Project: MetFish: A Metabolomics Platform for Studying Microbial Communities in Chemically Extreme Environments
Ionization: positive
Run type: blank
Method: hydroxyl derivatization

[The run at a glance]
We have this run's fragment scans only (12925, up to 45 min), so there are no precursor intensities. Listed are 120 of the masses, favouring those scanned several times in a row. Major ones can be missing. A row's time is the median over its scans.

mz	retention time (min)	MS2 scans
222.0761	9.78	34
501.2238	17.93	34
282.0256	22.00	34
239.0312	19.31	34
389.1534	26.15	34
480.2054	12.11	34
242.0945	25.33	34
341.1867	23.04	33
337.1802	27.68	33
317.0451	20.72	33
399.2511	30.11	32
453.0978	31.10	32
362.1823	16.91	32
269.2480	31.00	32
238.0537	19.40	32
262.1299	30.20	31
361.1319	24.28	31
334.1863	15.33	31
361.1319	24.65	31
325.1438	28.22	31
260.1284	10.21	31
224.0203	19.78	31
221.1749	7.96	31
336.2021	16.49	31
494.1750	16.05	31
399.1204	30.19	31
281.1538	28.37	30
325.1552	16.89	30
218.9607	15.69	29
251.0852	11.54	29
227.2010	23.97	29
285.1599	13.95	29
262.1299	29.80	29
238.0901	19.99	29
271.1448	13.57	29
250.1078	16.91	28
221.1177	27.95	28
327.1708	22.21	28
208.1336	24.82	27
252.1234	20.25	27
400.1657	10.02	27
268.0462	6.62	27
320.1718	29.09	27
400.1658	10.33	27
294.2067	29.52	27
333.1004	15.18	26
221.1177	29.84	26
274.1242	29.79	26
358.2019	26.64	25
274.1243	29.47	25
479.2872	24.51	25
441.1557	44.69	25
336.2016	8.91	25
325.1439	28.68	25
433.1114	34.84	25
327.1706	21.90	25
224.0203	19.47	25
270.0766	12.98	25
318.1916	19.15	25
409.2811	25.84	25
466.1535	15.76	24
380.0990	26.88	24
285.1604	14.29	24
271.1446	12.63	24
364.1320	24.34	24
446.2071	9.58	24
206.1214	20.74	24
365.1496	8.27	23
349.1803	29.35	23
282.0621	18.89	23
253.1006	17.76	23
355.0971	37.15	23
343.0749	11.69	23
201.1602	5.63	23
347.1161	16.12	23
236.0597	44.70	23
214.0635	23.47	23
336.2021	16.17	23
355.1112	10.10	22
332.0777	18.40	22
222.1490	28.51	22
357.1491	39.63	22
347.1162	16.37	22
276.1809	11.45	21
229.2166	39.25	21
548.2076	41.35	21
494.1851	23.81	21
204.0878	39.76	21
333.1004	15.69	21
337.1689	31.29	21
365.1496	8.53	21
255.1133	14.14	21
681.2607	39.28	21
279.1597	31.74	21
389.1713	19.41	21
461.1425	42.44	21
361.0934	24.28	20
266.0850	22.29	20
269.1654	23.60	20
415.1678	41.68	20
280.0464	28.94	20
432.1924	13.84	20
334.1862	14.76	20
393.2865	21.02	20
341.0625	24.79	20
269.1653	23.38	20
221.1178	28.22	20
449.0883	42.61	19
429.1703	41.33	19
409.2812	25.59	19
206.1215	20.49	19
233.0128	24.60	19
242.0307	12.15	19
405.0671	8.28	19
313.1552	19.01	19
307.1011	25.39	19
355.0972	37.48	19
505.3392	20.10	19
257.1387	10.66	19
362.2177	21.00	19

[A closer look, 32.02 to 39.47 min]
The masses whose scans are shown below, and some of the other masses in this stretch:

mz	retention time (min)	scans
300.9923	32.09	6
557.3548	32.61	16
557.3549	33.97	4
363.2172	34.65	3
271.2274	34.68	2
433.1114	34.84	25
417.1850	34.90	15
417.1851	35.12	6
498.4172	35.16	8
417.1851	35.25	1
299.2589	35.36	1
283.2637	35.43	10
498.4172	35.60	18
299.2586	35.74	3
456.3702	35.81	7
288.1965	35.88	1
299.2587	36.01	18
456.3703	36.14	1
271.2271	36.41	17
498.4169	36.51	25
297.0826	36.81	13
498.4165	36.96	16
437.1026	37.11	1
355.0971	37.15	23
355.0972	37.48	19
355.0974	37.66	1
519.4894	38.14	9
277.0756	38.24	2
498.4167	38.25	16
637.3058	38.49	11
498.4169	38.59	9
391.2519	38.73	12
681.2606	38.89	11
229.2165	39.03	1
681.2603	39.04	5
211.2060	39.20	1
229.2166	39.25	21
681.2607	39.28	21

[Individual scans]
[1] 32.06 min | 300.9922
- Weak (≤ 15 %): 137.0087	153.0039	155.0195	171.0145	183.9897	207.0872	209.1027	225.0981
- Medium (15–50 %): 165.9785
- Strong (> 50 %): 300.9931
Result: C14H9N2S3+; most likely C14H8N2S3 as [M+H]+. No structure assigned.
Peak assignments: 300.9931 precursor | 165.9785 C7H4NS2+
Candidates for C14H8N2S3 [M+H]+, with the chance of each: 2-(1,3-benzothiazol-2-ylsulfanyl)-1,3-benzothiazole, c1ccc2sc(Sc3nc4ccccc4s3)nc2c1 (0.18) | 1-isothiocyanato-4-(4-isothiocyanatophenyl)sulfanylbenzene, S=C=Nc1ccc(Sc2ccc(N=C=S)cc2)cc1 (0.15) | 1-isothiocyanato-2-(2-isothiocyanatophenyl)sulfanylbenzene, S=C=Nc1ccccc1Sc1ccccc1N=C=S (0.03) | something else (0.64)

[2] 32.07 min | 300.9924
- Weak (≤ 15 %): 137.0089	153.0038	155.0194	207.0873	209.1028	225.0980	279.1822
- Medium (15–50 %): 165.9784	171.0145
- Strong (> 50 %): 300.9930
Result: C14H9N2S3+; most likely C14H8N2S3 as [M+H]+. No structure assigned.
Peak assignments: 300.9930 precursor | 165.9784 C7H4NS2+
Candidates for C14H8N2S3 [M+H]+, with the chance of each: 2-(1,3-benzothiazol-2-ylsulfanyl)-1,3-benzothiazole, c1ccc2sc(Sc3nc4ccccc4s3)nc2c1 (0.18) | 1-isothiocyanato-4-(4-isothiocyanatophenyl)sulfanylbenzene, S=C=Nc1ccc(Sc2ccc(N=C=S)cc2)cc1 (0.15) | 1-isothiocyanato-2-(2-isothiocyanatophenyl)sulfanylbenzene, S=C=Nc1ccccc1Sc1ccccc1N=C=S (0.03) | something else (0.64)

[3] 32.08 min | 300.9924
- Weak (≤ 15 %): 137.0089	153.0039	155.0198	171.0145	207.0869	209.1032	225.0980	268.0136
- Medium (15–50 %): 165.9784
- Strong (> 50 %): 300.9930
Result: C14H9N2S3+; most likely C14H8N2S3 as [M+H]+. No structure assigned.
Peak assignments: 300.9930 precursor | 165.9784 C7H4NS2+
Candidates for C14H8N2S3 [M+H]+, with the chance of each: 2-(1,3-benzothiazol-2-ylsulfanyl)-1,3-benzothiazole, c1ccc2sc(Sc3nc4ccccc4s3)nc2c1 (0.18) | 1-isothiocyanato-4-(4-isothiocyanatophenyl)sulfanylbenzene, S=C=Nc1ccc(Sc2ccc(N=C=S)cc2)cc1 (0.15) | 1-isothiocyanato-2-(2-isothiocyanatophenyl)sulfanylbenzene, S=C=Nc1ccccc1Sc1ccccc1N=C=S (0.03) | something else (0.64)

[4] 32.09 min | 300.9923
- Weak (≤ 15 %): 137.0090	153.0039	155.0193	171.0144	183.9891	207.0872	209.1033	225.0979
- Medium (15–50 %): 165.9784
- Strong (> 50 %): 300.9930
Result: C14H9N2S3+; most likely C14H8N2S3 as [M+H]+. No structure assigned.
Peak assignments: 300.9930 precursor | 165.9784 C7H4NS2+
Candidates for C14H8N2S3 [M+H]+, with the chance of each: 2-(1,3-benzothiazol-2-ylsulfanyl)-1,3-benzothiazole, c1ccc2sc(Sc3nc4ccccc4s3)nc2c1 (0.18) | 1-isothiocyanato-4-(4-isothiocyanatophenyl)sulfanylbenzene, S=C=Nc1ccc(Sc2ccc(N=C=S)cc2)cc1 (0.15) | 1-isothiocyanato-2-(2-isothiocyanatophenyl)sulfanylbenzene, S=C=Nc1ccccc1Sc1ccccc1N=C=S (0.03) | something else (0.64)

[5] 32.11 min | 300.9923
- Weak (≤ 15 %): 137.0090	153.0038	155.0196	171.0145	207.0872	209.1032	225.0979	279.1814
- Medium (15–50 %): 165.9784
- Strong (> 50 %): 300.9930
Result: C14H9N2S3+; most likely C14H8N2S3 as [M+H]+. No structure assigned.
Peak assignments: 300.9930 precursor | 165.9784 C7H4NS2+
Candidates for C14H8N2S3 [M+H]+, with the chance of each: 2-(1,3-benzothiazol-2-ylsulfanyl)-1,3-benzothiazole, c1ccc2sc(Sc3nc4ccccc4s3)nc2c1 (0.18) | 1-isothiocyanato-4-(4-isothiocyanatophenyl)sulfanylbenzene, S=C=Nc1ccc(Sc2ccc(N=C=S)cc2)cc1 (0.15) | 1-isothiocyanato-2-(2-isothiocyanatophenyl)sulfanylbenzene, S=C=Nc1ccccc1Sc1ccccc1N=C=S (0.03) | something else (0.64)

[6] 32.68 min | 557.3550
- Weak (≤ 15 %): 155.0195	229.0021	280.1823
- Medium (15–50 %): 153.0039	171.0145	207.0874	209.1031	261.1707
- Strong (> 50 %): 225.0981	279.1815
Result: The ion at 279.1815 would be the monomer if this is a proton-bound dimer. Formula candidates: C27H49N4O8+ 0.16.

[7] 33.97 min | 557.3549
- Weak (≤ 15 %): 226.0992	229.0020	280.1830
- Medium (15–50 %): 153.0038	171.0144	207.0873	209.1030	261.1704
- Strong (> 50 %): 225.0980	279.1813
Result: The ion at 279.1813 would be the monomer if this is a proton-bound dimer. Formula candidates: C27H49N4O8+ 0.12.

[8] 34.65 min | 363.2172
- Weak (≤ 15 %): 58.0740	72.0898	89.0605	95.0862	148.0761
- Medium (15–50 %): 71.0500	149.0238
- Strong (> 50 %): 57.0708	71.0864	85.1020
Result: C21H31O5+; most likely C21H30O5 as [M+H]+. No structure assigned.
Peak assignments: 149.0238 C8H5O3+ | 85.1020 C6H13+ | 71.0864 C5H11+ | 71.0500 C4H7O+ | 57.0708 C4H9+

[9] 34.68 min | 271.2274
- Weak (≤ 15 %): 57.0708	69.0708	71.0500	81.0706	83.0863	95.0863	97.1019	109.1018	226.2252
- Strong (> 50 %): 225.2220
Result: Composition C16H31O3+; not identified further. Class: Fatty Acyls.
Peak assignments: 225.2220 C15H29O+ (loss of CH2O2) | 109.1018 C8H13+ | 97.1019 C7H13+ | 95.0863 C7H11+ | 83.0863 C6H11+ | 81.0706 C6H9+ | 71.0500 C4H7O+ | 69.0708 C5H9+ | 57.0708 C4H9+

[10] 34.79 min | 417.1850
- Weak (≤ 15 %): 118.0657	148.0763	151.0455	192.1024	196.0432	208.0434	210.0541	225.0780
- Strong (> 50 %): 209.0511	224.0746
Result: C22H29N2O4S+; most likely C22H28N2O4S as [M+H]+. No structure assigned.
Peak assignments: 224.0746 C11H14NO2S+ | 209.0511 C10H11NO2S+• | 208.0434 C10H10NO2S+ | 196.0432 C9H10NO2S+ | 192.1024 C11H14NO2+ | 118.0657 C8H8N+

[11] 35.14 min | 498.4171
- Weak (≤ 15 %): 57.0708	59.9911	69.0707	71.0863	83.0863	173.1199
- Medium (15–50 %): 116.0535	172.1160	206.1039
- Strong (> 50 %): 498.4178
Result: Fragments with one fitting formula: 83.0863 C6H11+, 71.0863 C5H11+, 69.0707 C5H9+, 57.0708 C4H9+.

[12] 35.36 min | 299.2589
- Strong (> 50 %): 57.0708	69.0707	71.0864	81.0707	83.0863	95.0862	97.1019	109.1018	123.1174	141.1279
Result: C18H35O3+; most likely C18H34O3 as [M+H]+. No structure assigned. Class: Fatty Acyls.
Peak assignments: 141.1279 C9H17O+ | 123.1174 C9H15+ | 109.1018 C8H13+ | 97.1019 C7H13+ | 95.0862 C7H11+ | 83.0863 C6H11+ | 81.0707 C6H9+ | 71.0864 C5H11+ | 69.0707 C5H9+ | 57.0708 C4H9+
Candidates for C18H34O3 [M+H]+, with the chance of each: 9-Oxooctadecanoic acid, CCCCCCCCCC(=O)CCCCCCCC(=O)O (0.46) | 10-Oxooctadecanoic acid, CCCCCCCCC(=O)CCCCCCCCC(=O)O (0.05) | FA 18:1+1O, CCCCCCCCC1OC1CCCCCCCC(=O)O (0.04) | something else (0.45)

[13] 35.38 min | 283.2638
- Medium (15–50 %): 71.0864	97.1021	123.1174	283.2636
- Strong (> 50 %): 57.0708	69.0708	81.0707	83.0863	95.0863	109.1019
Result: C18H35O2+; most likely C18H34O2 as [M+H]+. No structure assigned.
Peak assignments: 283.2636 precursor | 123.1174 C9H15+ | 109.1019 C8H13+ | 97.1021 C7H13+ | 95.0863 C7H11+ | 83.0863 C6H11+ | 81.0707 C6H9+ | 71.0864 C5H11+ | 69.0708 C5H9+ | 57.0708 C4H9+

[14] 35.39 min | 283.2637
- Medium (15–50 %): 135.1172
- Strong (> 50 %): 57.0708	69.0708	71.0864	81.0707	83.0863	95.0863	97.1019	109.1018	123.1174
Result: C18H35O2+; most likely C18H34O2 as [M+H]+. No structure assigned.
Peak assignments: 135.1172 C10H15+ | 123.1174 C9H15+ | 109.1018 C8H13+ | 97.1019 C7H13+ | 95.0863 C7H11+ | 83.0863 C6H11+ | 81.0707 C6H9+ | 71.0864 C5H11+ | 69.0708 C5H9+ | 57.0708 C4H9+

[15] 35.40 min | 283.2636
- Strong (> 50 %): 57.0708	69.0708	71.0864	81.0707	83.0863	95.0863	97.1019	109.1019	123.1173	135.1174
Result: C18H35O2+; most likely C18H34O2 as [M+H]+. No structure assigned.
Peak assignments: 135.1174 C10H15+ | 123.1173 C9H15+ | 109.1019 C8H13+ | 97.1019 C7H13+ | 95.0863 C7H11+ | 83.0863 C6H11+ | 81.0707 C6H9+ | 71.0864 C5H11+ | 69.0708 C5H9+ | 57.0708 C4H9+

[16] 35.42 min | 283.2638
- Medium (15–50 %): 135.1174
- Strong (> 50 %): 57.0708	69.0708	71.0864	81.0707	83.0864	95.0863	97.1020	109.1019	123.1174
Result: C18H35O2+; most likely C18H34O2 as [M+H]+. No structure assigned.
Peak assignments: 135.1174 C10H15+ | 123.1174 C9H15+ | 109.1019 C8H13+ | 97.1020 C7H13+ | 95.0863 C7H11+ | 83.0864 C6H11+ | 81.0707 C6H9+ | 71.0864 C5H11+ | 69.0708 C5H9+ | 57.0708 C4H9+

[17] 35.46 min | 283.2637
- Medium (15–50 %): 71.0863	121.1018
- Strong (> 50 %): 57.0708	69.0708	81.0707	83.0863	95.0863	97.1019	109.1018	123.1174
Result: C18H35O2+; most likely C18H34O2 as [M+H]+. No structure assigned.
Peak assignments: 123.1174 C9H15+ | 121.1018 C9H13+ | 109.1018 C8H13+ | 97.1019 C7H13+ | 95.0863 C7H11+ | 83.0863 C6H11+ | 81.0707 C6H9+ | 71.0863 C5H11+ | 69.0708 C5H9+ | 57.0708 C4H9+

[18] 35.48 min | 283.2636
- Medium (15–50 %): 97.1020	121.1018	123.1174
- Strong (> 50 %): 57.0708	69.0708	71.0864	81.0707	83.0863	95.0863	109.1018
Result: C18H35O2+; most likely C18H34O2 as [M+H]+. No structure assigned.
Peak assignments: 123.1174 C9H15+ | 121.1018 C9H13+ | 109.1018 C8H13+ | 97.1020 C7H13+ | 95.0863 C7H11+ | 83.0863 C6H11+ | 81.0707 C6H9+ | 71.0864 C5H11+ | 69.0708 C5H9+ | 57.0708 C4H9+

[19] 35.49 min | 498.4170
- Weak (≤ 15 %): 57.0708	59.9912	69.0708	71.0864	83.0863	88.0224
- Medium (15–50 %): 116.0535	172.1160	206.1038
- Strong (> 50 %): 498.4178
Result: Fragments with one fitting formula: 83.0863 C6H11+, 69.0708 C5H9+, 57.0708 C4H9+. Formula candidates: C30H60NS2+ 0.28.

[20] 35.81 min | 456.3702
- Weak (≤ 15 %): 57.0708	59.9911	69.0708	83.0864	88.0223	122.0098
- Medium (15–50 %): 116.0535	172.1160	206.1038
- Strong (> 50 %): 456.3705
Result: Ion formula probably C27H54NS2+.
Peak assignments: 456.3705 precursor | 206.1038 C9H20NS2+ | 172.1160 C9H18NS+ | 122.0098 C3H8NS2+ | 116.0535 C5H10NS+ | 88.0223 C3H6NS+ | 83.0864 C6H11+ | 69.0708 C5H9+ | 59.9911 CH2NS+ | 57.0708 C4H9+
Candidates for C27H53NS2 [M+H]+, with the chance of each: CCCCCCCCC=CCCCCCCCCSC(=S)N(CCCC)CCCC (in silico) (0.15) | something else (0.85)

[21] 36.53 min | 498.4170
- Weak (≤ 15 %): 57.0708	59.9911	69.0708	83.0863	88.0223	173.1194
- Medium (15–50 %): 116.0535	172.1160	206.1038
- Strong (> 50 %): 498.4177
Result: Fragments with one fitting formula: 83.0863 C6H11+, 69.0708 C5H9+, 57.0708 C4H9+. Formula candidates: C30H60NS2+ 0.25.

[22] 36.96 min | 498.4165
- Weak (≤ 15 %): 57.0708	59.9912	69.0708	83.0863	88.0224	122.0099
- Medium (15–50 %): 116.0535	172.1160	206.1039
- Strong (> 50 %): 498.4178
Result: Fragments with one fitting formula: 83.0863 C6H11+, 69.0708 C5H9+, 57.0708 C4H9+. Formula candidates: C30H60NS2+ 0.27.

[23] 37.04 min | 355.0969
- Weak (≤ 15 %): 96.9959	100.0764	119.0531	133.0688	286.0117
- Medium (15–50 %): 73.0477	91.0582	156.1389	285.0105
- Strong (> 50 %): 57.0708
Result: Fragments with one fitting formula: 100.0764 C5H10NO+, 57.0708 C4H9+. Formula candidates: C15H19N2O6S+ 0.17.

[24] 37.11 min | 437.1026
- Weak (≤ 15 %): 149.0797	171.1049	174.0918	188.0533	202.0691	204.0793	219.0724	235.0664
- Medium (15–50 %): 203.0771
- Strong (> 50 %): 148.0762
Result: No annotation.

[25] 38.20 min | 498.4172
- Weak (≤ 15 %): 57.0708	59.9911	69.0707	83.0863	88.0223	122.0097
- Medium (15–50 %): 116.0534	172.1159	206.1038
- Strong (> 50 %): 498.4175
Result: Fragments with one fitting formula: 83.0863 C6H11+, 69.0707 C5H9+, 57.0708 C4H9+.

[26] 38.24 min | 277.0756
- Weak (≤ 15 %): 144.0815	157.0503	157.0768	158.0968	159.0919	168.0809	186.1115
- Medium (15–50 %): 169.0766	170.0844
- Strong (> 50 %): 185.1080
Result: Likely calcium adduct ion: CaC14H13N4+.

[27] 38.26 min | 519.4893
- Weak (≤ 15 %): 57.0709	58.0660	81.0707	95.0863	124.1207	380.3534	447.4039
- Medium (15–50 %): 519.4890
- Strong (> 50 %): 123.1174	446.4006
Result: C33H63N2O2+; most likely C33H62N2O2 as [M+H]+. No structure assigned.
Peak assignments: 519.4890 precursor | 446.4006 C29H52NO2+ (loss of C4H11N) | 380.3534 C24H46NO2+ | 123.1174 C9H15+ | 81.0707 C6H9+
Candidates for C33H62N2O2 [M+H]+, with the chance of each: CCCCCCCCCCCCCCCCCCCCC1CC(=O)N(C2CC(C)(C)NC(C)(C)C2)C1=O (in silico) (0.19) | something else (0.81)

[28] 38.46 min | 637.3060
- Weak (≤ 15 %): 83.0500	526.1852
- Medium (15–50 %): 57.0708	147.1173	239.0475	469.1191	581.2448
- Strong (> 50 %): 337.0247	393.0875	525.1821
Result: C33H51O8P2+; most likely C33H50O8P2 as [M+H]+. No structure assigned.
Peak assignments: 581.2448 C29H43O8P2+ (loss of C4H8) | 525.1821 C25H35O8P2+ | 469.1191 C21H27O8P2+ | 393.0875 C15H23O8P2+ | 337.0247 C11H15O8P2+ | 239.0475 C11H12O4P+ | 147.1173 C11H15+ | 83.0500 C5H7O+ | 57.0708 C4H9+
Candidates for C33H50O8P2 [M+H]+, with the chance of each: CC(C)(C)c1ccc(OP2(=O)OCC3(CO2)COP(=O)(Oc2ccc(C(C)(C)C)cc2C(C)(C)C)OC3)c(C(C)(C)C)c1 (0.40) | something else (0.60)

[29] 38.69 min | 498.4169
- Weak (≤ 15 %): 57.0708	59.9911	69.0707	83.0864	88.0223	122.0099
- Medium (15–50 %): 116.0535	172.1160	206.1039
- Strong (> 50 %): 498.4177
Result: Fragments with one fitting formula: 83.0864 C6H11+, 69.0707 C5H9+, 57.0708 C4H9+. Formula candidates: C30H60NS2+ 0.23.

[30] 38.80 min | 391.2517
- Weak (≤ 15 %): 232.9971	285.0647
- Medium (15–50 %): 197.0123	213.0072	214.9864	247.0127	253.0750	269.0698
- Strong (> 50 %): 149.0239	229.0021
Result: No confident match or formula.

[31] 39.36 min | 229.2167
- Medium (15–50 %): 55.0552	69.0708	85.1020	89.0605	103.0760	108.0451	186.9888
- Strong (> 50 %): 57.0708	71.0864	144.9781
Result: Tentatively Myristic acid, CCCCCCCCCCCCCC(=O)O or a related isomer (C14H28O2, [M+H]+).
Peak assignments: 103.0760 C5H11O2+ | 85.1020 C6H13+ | 71.0864 C5H11+ | 69.0708 C5H9+ | 57.0708 C4H9+ | 55.0552 C4H7+
Candidates for C14H28O2 [M+H]+, with the chance of each: Myristic acid, CCCCCCCCCCCCCC(=O)O (0.18) | something else (0.82)

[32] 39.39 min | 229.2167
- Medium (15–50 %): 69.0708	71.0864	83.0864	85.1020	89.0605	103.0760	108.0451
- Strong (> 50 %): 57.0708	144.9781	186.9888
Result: C14H29O2+; most likely C14H28O2 as [M+H]+. No structure assigned. Class: Fatty Acyls.
Peak assignments: 103.0760 C5H11O2+ | 85.1020 C6H13+ | 83.0864 C6H11+ | 71.0864 C5H11+ | 69.0708 C5H9+ | 57.0708 C4H9+
Candidates for C14H28O2 [M+H]+, with the chance of each: Myristic acid, CCCCCCCCCCCCCC(=O)O (0.29) | 7,11-dimethyldodecanoic acid, CC(C)CCCC(C)CCCCCC(=O)O (0.05) | something else (0.66)

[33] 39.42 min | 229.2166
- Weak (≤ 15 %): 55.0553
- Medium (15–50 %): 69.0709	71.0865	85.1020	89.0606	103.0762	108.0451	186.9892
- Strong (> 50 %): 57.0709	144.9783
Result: C14H29O2+; most likely C14H28O2 as [M+H]+. No structure assigned. Class: Fatty Acyls.
Peak assignments: 103.0762 C5H11O2+ | 85.1020 C6H13+ | 71.0865 C5H11+ | 69.0709 C5H9+ | 57.0709 C4H9+ | 55.0553 C4H7+
Candidates for C14H28O2 [M+H]+, with the chance of each: Myristic acid, CCCCCCCCCCCCCC(=O)O (0.29) | 7,11-dimethyldodecanoic acid, CC(C)CCCC(C)CCCCCC(=O)O (0.05) | something else (0.66)

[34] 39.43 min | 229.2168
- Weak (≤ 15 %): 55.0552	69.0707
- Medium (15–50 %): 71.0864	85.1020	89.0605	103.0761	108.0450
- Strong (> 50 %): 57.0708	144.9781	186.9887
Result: C14H29O2+; most likely C14H28O2 as [M+H]+. No structure assigned.

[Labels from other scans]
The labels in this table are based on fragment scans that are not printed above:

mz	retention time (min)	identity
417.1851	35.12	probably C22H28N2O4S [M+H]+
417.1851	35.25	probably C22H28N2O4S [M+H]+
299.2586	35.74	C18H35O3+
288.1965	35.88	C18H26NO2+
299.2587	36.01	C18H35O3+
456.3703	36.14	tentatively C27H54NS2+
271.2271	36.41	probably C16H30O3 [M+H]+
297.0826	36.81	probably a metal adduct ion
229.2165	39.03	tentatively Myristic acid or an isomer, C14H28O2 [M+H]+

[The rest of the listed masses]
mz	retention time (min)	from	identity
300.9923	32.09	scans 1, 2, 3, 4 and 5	probably C14H8N2S3 [M+H]+
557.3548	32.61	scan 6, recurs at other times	unassigned (perhaps background, or a peak's tail)
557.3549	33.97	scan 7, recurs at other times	unassigned (perhaps background, or a peak's tail)
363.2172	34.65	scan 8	probably C21H30O5 [M+H]+
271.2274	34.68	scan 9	C16H31O3+
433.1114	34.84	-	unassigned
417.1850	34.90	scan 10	probably C22H28N2O4S [M+H]+
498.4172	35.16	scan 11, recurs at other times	unassigned (perhaps background, or a peak's tail)
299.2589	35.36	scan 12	probably C18H34O3 [M+H]+
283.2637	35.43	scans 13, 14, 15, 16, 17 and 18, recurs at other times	probably C18H34O2 [M+H]+ (perhaps background, or a peak's tail)
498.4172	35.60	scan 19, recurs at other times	unassigned (perhaps background, or a peak's tail)
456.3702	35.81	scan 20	tentatively C27H54NS2+
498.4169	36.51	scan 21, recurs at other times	unassigned (perhaps background, or a peak's tail)
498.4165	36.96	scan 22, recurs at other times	unassigned (perhaps background, or a peak's tail)
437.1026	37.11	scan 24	unassigned
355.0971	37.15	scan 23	unassigned
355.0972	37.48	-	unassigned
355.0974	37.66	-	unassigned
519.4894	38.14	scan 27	probably C33H62N2O2 [M+H]+
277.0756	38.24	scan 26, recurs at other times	probably a calcium adduct ion (perhaps background, or a peak's tail)
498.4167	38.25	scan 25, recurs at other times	unassigned (perhaps background, or a peak's tail)
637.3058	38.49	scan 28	probably C33H50O8P2 [M+H]+
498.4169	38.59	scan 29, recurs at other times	unassigned (perhaps background, or a peak's tail)
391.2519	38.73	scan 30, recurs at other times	unassigned (perhaps background, or a peak's tail)
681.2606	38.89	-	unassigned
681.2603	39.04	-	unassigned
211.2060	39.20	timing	probably [M+H-H2O]+ of the molecule that gives 229.2166 (tentatively Myristic acid or an isomer)
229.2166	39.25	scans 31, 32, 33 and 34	tentatively Myristic acid or an isomer, C14H28O2 [M+H]+
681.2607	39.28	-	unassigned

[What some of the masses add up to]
- At 39.25 min, 2 masses probably come from one molecule, tentatively Myristic acid or an isomer (C14H28O2): 229.2166 [M+H]+ and 211.2060 [M+H-H2O]+.